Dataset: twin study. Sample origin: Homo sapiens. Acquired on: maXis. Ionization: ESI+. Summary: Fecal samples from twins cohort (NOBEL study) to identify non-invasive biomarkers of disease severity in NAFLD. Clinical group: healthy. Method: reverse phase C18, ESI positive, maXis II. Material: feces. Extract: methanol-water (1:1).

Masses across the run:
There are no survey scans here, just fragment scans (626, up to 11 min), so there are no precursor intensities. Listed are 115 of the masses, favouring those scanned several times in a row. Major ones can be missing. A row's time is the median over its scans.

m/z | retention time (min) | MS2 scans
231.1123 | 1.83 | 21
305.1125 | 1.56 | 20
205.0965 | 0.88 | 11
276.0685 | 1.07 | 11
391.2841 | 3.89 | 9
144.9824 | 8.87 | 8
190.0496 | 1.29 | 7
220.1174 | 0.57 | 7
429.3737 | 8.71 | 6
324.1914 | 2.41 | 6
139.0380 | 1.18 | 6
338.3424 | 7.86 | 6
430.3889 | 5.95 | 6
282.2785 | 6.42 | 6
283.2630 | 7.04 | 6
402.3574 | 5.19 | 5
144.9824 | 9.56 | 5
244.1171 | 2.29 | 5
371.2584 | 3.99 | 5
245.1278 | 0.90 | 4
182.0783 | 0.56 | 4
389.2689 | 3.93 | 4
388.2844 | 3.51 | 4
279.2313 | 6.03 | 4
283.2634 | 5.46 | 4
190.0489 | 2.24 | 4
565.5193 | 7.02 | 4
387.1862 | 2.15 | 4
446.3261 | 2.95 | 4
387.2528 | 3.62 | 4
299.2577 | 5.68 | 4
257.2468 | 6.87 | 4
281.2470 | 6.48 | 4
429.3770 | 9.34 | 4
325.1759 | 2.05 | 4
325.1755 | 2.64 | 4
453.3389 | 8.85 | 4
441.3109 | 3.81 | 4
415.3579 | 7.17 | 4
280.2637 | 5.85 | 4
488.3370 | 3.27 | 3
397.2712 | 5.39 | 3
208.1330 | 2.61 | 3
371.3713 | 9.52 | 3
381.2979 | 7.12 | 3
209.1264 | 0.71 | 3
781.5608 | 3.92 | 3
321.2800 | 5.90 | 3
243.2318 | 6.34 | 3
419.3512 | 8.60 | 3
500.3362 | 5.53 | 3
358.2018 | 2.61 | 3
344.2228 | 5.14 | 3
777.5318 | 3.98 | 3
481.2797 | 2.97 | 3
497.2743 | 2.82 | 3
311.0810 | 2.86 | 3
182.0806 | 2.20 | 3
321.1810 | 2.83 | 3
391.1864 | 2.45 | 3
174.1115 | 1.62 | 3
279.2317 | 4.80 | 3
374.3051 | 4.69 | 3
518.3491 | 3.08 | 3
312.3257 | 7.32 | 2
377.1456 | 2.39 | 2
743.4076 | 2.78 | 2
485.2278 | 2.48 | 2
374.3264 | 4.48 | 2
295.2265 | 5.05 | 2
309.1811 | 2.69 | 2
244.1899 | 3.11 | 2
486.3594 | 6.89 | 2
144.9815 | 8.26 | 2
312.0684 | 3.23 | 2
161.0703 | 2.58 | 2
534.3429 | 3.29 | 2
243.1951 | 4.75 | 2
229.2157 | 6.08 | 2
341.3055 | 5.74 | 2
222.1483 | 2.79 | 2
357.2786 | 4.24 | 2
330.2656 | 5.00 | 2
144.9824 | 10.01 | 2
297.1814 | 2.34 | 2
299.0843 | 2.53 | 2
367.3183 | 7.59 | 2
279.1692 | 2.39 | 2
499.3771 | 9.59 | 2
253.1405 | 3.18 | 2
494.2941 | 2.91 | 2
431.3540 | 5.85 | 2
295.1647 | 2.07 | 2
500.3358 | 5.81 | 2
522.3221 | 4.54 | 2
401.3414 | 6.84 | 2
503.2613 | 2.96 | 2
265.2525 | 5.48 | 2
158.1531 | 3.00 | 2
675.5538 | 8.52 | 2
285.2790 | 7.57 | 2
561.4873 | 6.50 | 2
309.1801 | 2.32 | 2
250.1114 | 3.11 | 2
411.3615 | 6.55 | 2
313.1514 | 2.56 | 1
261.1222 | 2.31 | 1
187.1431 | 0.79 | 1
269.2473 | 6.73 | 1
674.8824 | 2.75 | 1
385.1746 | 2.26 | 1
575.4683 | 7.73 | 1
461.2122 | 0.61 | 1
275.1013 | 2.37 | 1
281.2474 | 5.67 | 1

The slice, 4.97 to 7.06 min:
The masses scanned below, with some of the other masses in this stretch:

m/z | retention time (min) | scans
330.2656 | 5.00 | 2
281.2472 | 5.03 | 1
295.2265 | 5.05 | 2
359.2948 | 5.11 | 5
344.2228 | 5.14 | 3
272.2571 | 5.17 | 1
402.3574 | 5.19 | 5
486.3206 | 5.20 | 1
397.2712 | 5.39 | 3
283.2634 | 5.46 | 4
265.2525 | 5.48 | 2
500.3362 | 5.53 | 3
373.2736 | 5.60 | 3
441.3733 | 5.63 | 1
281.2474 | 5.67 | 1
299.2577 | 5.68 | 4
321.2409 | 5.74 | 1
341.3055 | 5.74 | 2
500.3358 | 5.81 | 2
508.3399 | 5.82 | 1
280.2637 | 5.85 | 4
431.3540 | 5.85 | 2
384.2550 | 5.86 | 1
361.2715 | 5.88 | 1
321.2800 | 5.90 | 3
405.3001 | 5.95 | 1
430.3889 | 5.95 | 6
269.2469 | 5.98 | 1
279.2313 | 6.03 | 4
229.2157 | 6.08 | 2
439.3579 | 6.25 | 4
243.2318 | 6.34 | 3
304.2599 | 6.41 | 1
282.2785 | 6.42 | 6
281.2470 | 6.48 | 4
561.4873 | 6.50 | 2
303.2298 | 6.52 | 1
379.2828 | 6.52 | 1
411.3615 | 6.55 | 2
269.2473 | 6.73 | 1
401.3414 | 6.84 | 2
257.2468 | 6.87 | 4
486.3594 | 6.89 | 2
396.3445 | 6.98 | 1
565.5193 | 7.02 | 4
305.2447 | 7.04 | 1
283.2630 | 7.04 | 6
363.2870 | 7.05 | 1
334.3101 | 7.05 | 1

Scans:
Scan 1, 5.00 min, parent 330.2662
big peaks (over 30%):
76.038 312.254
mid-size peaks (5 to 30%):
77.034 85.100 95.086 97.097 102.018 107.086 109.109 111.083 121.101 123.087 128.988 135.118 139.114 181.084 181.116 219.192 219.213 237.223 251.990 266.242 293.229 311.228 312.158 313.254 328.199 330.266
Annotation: Neutral losses: H2O to 312.254. By mass alone: 121.101 C9H13+, 102.018 C3H4NO3+, 95.086 C7H11+, 76.038 C2H6NO2+. No formula scored well. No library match.

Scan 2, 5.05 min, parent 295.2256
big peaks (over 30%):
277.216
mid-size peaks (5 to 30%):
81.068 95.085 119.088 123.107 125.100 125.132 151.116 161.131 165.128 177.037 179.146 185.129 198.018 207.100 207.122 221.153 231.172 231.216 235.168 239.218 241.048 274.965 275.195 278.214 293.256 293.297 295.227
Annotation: Composition C18H31O3+; not identified further.
Peaks: 295.227 = C18H31O3+ (precursor); 277.216 = C18H29O2+ (H2O lost); 235.168 = C15H23O2+ (C3H8O lost); 221.153 = C14H21O2+ (C4H10O lost); 165.128 = C11H17O+ (C7H14O2 lost); 161.131 = C12H17+ (C6H14O3 lost); 125.132 = C9H17+ (C9H14O3 lost); 95.085 = C7H11+

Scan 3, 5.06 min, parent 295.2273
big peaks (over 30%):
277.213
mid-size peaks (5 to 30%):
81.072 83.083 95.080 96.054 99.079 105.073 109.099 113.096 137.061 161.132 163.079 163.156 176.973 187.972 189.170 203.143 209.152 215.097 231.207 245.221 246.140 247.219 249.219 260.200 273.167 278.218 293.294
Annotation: Composition C18H31O3+; not identified further.
Peaks: 277.213 = C18H29O2+ (H2O lost); 249.219 = C17H29O+ (CH2O2 lost); 209.152 = C13H21O2+ (C5H10O lost); 161.132 = C12H17+ (C6H14O3 lost); 113.096 = C7H13O+ (C11H18O2 lost)

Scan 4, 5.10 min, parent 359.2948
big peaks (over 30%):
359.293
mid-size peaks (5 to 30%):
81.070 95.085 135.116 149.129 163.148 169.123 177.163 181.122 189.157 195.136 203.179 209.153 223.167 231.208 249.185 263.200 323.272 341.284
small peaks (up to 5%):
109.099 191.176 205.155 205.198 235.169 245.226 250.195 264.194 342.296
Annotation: Composition C24H39O2+; not identified further.
Peaks: 359.293 = C24H39O2+ (precursor); 341.284 = C24H37O+ (H2O lost); 323.272 = C24H35+ (2 H2O lost); 263.200 = C17H27O2+ (C7H12 lost); 245.226 = C18H29+ (C6H10O2 lost); 235.169 = C15H23O2+ (C9H16 lost); 223.167 = C14H23O2+ (C10H16 lost); 209.153 = C13H21O2+ (C11H18 lost); 203.179 = C15H23+ (C9H16O2 lost); 195.136 = C12H19O2+ (C12H20 lost); 181.122 = C11H17O2+ (C13H22 lost); 177.163 = C13H21+ (C11H18O2 lost); 163.148 = C12H19+ (C12H20O2 lost); 135.116 = C10H15+; 95.085 = C7H11+; 81.070 = C6H9+

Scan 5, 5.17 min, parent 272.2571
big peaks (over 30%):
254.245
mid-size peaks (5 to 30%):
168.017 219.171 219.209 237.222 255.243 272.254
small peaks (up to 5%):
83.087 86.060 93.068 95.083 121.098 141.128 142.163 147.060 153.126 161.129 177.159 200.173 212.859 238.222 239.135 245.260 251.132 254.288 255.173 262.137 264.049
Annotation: Likely formula C16H33NO2 ([M+H]+, ion C16H34NO2+).
Peaks: 254.245 = C16H32NO+ (H2O lost); 219.209 = C16H27+ (2 H2O + NH3 lost); 86.060 = C4H8NO+ (C12H26O lost)

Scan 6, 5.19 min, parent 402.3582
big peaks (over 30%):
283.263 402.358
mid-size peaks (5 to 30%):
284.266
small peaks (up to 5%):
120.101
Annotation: Composition C23H48NO4+; not identified further.
Peaks: 402.358 = C23H48NO4+ (precursor); 283.263 = C18H35O2+ (C5H13NO2 lost)

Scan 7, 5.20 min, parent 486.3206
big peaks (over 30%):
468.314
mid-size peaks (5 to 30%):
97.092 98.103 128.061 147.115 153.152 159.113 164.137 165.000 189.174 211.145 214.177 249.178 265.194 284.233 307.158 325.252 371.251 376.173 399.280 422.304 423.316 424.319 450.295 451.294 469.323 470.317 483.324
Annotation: Ion formula probably C29H44NO5+.

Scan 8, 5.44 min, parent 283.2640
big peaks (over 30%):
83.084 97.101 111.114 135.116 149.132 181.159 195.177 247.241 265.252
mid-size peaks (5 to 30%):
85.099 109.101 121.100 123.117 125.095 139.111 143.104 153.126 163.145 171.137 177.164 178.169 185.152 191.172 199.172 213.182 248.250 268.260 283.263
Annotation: Composition C18H35O2+; not identified further.
Peaks: 283.263 = C18H35O2+ (precursor); 265.252 = C18H33O+ (H2O lost); 247.241 = C18H31+ (2 H2O lost); 185.152 = C11H21O2+ (C7H14 lost); 171.137 = C10H19O2+ (C8H16 lost); 153.126 = C10H17O+ (C8H18O lost); 149.132 = C11H17+; 139.111 = C9H15O+ (C9H20O lost); 135.116 = C10H15+; 125.095 = C8H13O+ (C10H22O lost); 123.117 = C9H15+ (C9H20O2 lost); 121.100 = C9H13+; 109.101 = C8H13+ (C10H22O2 lost); 97.101 = C7H13+ (C11H22O2 lost)

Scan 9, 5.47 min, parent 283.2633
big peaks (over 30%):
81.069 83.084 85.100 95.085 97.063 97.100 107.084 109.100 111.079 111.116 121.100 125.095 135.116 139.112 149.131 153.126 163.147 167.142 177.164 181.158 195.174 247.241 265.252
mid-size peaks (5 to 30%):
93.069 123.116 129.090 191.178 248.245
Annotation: Composition C18H35O2+; not identified further.
Peaks: 265.252 = C18H33O+ (H2O lost); 247.241 = C18H31+ (2 H2O lost); 195.174 = C13H23O+ (C5H12O lost); 181.158 = C12H21O+ (C6H14O lost); 167.142 = C11H19O+ (C7H16O lost); 153.126 = C10H17O+ (C8H18O lost); 149.131 = C11H17+; 139.112 = C9H15O+ (C9H20O lost); 135.116 = C10H15+; 129.090 = C7H13O2+ (C11H22 lost); 125.095 = C8H13O+ (C10H22O lost); 123.116 = C9H15+ (C9H20O2 lost); 121.100 = C9H13+; 111.116 = C8H15+ (C10H20O2 lost); 111.079 = C7H11O+ (C11H24O lost); 109.100 = C8H13+ (C10H22O2 lost); 107.084 = C8H11+; 97.100 = C7H13+ (C11H22O2 lost); 97.063 = C6H9O+ (C12H26O lost); 95.085 = C7H11+ (C11H24O2 lost); 93.069 = C7H9+; 85.100 = C6H13+ (C12H22O2 lost); 83.084 = C6H11+; 81.069 = C6H9+

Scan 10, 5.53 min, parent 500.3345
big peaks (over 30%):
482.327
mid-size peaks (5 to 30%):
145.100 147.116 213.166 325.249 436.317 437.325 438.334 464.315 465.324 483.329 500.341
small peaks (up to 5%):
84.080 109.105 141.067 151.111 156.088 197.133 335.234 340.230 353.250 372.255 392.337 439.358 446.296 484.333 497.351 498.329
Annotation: Composition C30H46NO5+; not identified further.
Peaks: 482.327 = C30H44NO4+ (H2O lost); 464.315 = C30H42NO3+ (2 H2O lost); 438.334 = C29H44NO2+ (CH2O3 lost); 436.317 = C29H42NO2+ (CH2O2 + H2O lost); 325.249 = C23H33O+ (C7H13NO4 lost); 147.116 = C11H15+; 145.100 = C11H13+

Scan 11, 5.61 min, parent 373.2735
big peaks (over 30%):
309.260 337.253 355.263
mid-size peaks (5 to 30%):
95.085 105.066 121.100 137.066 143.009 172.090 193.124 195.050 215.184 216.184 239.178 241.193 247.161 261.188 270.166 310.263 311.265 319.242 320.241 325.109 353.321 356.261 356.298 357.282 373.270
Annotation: Composition C24H37O3+; not identified further.

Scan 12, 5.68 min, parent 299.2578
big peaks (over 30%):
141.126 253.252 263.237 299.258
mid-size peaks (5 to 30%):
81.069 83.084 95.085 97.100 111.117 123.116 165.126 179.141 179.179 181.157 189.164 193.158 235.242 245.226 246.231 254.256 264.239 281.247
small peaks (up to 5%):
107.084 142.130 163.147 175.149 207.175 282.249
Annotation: Composition C18H35O3+; not identified further.
Peaks: 299.258 = C18H35O3+ (precursor); 281.247 = C18H33O2+ (H2O lost); 263.237 = C18H31O+ (2 H2O lost); 253.252 = C17H33O+ (CH2O2 lost); 245.226 = C18H29+ (3 H2O lost); 235.242 = C17H31+ (CH2O2 + H2O lost); 181.157 = C12H21O+ (C6H14O2 lost); 179.179 = C13H23+ (C5H12O3 lost); 163.147 = C12H19+; 141.126 = C9H17O+ (C9H18O2 lost); 123.116 = C9H15+ (C9H20O3 lost); 111.117 = C8H15+ (C10H20O3 lost); 107.084 = C8H11+; 97.100 = C7H13+; 95.085 = C7H11+; 83.084 = C6H11+; 81.069 = C6H9+

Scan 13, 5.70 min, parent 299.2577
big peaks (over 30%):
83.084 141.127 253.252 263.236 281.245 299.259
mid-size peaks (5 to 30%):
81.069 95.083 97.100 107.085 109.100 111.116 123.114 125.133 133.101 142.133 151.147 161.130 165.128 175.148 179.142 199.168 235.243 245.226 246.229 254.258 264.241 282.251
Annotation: Composition C18H35O3+; not identified further.
Peaks: 299.259 = C18H35O3+ (precursor); 281.245 = C18H33O2+ (H2O lost); 263.236 = C18H31O+ (2 H2O lost); 253.252 = C17H33O+ (CH2O2 lost); 245.226 = C18H29+ (3 H2O lost); 199.168 = C12H23O2+ (C6H12O lost); 151.147 = C11H19+ (C7H16O3 lost); 141.127 = C9H17O+ (C9H18O2 lost); 133.101 = C10H13+; 111.116 = C8H15+ (C10H20O3 lost); 109.100 = C8H13+ (C10H22O3 lost); 107.085 = C8H11+; 97.100 = C7H13+; 83.084 = C6H11+; 81.069 = C6H9+

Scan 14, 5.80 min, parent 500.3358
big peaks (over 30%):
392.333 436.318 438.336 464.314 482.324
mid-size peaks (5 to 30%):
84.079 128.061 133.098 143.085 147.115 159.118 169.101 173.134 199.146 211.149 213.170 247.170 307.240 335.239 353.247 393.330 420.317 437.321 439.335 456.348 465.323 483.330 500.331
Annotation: Composition C30H46NO5+; not identified further.
Peaks: 500.331 = C30H46NO5+ (precursor); 482.324 = C30H44NO4+ (H2O lost); 465.323 = C30H43NO3+•; 464.314 = C30H42NO3+ (2 H2O lost); 456.348 = C29H46NO3+ (CO2 lost); 438.336 = C29H44NO2+ (CH2O3 lost); 436.318 = C29H42NO2+ (CH2O2 + H2O lost); 353.247 = C24H33O2+ (C6H13NO3 lost); 307.240 = C23H31+ (C7H15NO5 lost); 199.146 = C15H19+; 169.101 = C13H13+; 143.085 = C11H11+

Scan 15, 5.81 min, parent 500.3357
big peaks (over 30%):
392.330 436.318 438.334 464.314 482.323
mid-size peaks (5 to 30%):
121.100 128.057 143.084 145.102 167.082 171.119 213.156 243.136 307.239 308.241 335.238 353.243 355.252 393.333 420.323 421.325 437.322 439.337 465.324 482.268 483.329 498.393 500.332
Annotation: Composition C30H46NO5+; not identified further.
Peaks: 500.332 = C30H46NO5+ (precursor); 482.323 = C30H44NO4+ (H2O lost); 464.314 = C30H42NO3+ (2 H2O lost); 438.334 = C29H44NO2+ (CH2O3 lost); 436.318 = C29H42NO2+ (CH2O2 + H2O lost); 420.323 = C29H42NO+ (CH4O4 lost); 392.330 = C28H42N+ (C2H4O5 lost); 307.239 = C23H31+ (C7H15NO5 lost); 243.136 = C16H19O2+; 143.084 = C11H11+; 121.100 = C9H13+

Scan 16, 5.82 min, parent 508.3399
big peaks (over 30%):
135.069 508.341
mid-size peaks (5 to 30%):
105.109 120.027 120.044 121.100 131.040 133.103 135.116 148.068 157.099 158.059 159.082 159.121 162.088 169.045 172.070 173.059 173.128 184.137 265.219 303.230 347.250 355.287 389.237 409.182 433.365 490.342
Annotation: By mass alone: 172.070 C6H10N3O3+, 135.116 C10H15+. No formula scored well. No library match.

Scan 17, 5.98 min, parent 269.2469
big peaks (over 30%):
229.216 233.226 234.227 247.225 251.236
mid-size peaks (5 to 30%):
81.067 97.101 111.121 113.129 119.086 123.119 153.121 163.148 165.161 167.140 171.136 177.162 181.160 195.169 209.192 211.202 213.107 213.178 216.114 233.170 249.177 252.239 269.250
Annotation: Composition C17H33O2+; not identified further.
Peaks: 251.236 = C17H31O+ (H2O lost); 233.226 = C17H29+ (2 H2O lost); 229.216 = C14H29O2+ (C3H4 lost); 171.136 = C10H19O2+ (C7H14 lost); 119.086 = C9H11+; 97.101 = C7H13+ (C10H20O2 lost)

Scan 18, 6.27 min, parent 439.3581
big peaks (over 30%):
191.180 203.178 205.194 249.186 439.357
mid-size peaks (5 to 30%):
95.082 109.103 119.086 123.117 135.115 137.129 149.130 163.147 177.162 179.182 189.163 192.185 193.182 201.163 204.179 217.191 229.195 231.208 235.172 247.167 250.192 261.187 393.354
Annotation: Composition C30H47O2+; not identified further.
Peaks: 439.357 = C30H47O2+ (precursor); 247.167 = C16H23O2+ (C14H24 lost); 231.208 = C17H27+; 229.195 = C17H25+; 205.194 = C15H25+; 203.178 = C15H23+; 201.163 = C15H21+; 191.180 = C14H23+; 189.163 = C14H21+; 163.147 = C12H19+; 119.086 = C9H11+

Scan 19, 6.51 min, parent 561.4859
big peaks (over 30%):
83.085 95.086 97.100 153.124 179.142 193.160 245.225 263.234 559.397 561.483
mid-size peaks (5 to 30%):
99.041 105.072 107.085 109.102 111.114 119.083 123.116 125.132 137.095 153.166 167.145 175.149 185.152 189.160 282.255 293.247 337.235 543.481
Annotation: Composition C36H65O4+; not identified further.
Peaks: 561.483 = C36H65O4+ (precursor); 337.235 = C20H33O4+; 293.247 = C19H33O2+; 263.234 = C18H31O+; 245.225 = C18H29+; 185.152 = C11H21O2+; 179.142 = C12H19O+; 137.095 = C9H13O+; 125.132 = C9H17+; 123.116 = C9H15+; 109.102 = C8H13+; 107.085 = C8H11+; 97.100 = C7H13+; 95.086 = C7H11+; 83.085 = C6H11+

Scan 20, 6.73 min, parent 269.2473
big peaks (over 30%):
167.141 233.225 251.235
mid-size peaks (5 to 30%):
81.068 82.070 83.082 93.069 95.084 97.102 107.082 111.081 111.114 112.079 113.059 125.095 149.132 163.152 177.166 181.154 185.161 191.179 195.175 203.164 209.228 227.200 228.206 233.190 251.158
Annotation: Composition C17H33O2+; not identified further.
Peaks: 251.235 = C17H31O+ (H2O lost); 233.225 = C17H29+ (2 H2O lost); 227.200 = C14H27O2+ (C3H6 lost); 195.175 = C13H23O+ (C4H10O lost); 191.179 = C14H23+; 167.141 = C11H19O+ (C6H14O lost); 125.095 = C8H13O+ (C9H20O lost); 113.059 = C6H9O2+ (C11H24 lost); 111.081 = C7H11O+ (C10H22O lost); 95.084 = C7H11+ (C10H22O2 lost); 93.069 = C7H9+

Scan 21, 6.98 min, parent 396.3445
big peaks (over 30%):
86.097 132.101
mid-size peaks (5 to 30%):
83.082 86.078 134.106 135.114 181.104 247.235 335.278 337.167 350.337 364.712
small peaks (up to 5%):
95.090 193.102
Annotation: A weak lead: FA 18:1 amide of leucine, C24H45NO3, [M+H]+. A better scan would help confirm this.
Peaks: 132.101 = C6H14NO2+; 86.097 = C5H12N+

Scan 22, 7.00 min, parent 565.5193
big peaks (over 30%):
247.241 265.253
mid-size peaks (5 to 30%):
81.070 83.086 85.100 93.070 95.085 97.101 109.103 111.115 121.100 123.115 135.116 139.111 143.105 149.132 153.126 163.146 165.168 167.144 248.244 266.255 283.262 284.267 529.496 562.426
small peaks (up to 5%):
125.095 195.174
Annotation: Composition C36H69O4+; not identified further. Likely class: Fatty Acyls.
Peaks: 529.496 = C36H65O2+ (2 H2O lost); 283.262 = C18H35O2+; 265.253 = C18H33O+; 247.241 = C18H31+; 195.174 = C13H23O+; 153.126 = C10H17O+; 149.132 = C11H17+; 143.105 = C8H15O2+; 139.111 = C9H15O+; 135.116 = C10H15+; 125.095 = C8H13O+; 123.115 = C9H15+; 121.100 = C9H13+; 111.115 = C8H15+; 97.101 = C7H13+; 95.085 = C7H11+; 93.070 = C7H9+; 85.100 = C6H13+; 83.086 = C6H11+; 81.070 = C6H9+

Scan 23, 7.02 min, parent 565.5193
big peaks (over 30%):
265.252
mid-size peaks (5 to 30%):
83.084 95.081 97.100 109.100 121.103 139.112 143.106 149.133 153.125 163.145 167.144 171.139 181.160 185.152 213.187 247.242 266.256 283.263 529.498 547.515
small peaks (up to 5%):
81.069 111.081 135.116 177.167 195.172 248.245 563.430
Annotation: Composition C36H69O4+; not identified further. Likely class: Fatty Acyls.
Peaks: 529.498 = C36H65O2+ (2 H2O lost); 283.263 = C18H35O2+; 265.252 = C18H33O+; 247.242 = C18H31+; 195.172 = C13H23O+; 185.152 = C11H21O2+; 143.106 = C8H15O2+; 135.116 = C10H15+; 109.100 = C8H13+; 97.100 = C7H13+; 83.084 = C6H11+; 81.069 = C6H9+

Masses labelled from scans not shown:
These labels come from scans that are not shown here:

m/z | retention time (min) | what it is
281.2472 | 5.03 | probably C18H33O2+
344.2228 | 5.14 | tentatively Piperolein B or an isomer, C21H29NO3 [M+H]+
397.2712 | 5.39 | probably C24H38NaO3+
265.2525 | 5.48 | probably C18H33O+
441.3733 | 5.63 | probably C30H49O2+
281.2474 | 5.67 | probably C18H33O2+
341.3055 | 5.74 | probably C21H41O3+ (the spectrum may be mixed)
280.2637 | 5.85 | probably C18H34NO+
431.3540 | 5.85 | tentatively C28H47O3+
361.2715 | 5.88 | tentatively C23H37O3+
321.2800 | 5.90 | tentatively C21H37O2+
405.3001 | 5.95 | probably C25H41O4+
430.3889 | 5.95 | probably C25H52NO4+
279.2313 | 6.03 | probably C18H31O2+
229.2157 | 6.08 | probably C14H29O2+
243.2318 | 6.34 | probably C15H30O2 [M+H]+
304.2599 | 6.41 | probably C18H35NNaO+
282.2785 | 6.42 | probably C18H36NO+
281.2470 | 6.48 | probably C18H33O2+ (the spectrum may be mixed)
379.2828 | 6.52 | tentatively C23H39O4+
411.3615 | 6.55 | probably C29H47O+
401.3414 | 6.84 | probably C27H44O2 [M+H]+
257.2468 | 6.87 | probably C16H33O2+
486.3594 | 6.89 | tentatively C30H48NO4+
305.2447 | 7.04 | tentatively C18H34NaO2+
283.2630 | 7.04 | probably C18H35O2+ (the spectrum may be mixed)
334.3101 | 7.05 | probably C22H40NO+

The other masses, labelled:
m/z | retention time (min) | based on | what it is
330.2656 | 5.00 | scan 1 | unassigned
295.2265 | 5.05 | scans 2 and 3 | C18H31O3+
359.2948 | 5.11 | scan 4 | C24H39O2+
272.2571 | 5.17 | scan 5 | probably C16H33NO2 [M+H]+
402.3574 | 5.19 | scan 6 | C23H48NO4+
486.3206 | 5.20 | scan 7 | tentatively C29H44NO5+
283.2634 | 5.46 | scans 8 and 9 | C18H35O2+
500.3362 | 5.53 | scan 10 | C30H46NO5+
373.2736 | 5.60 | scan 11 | probably C24H37O3+
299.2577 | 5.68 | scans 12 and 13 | C18H35O3+
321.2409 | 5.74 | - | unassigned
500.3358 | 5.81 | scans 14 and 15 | C30H46NO5+
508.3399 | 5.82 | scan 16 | unassigned
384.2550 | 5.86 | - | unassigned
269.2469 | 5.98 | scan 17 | C17H33O2+
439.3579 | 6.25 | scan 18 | C30H47O2+
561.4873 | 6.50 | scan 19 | C36H65O4+
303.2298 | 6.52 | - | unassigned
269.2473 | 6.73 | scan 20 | C17H33O2+
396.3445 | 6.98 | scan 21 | tentatively FA 18:1 amide of leucine, C24H45NO3 [M+H]+
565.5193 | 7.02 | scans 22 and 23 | C36H69O4+
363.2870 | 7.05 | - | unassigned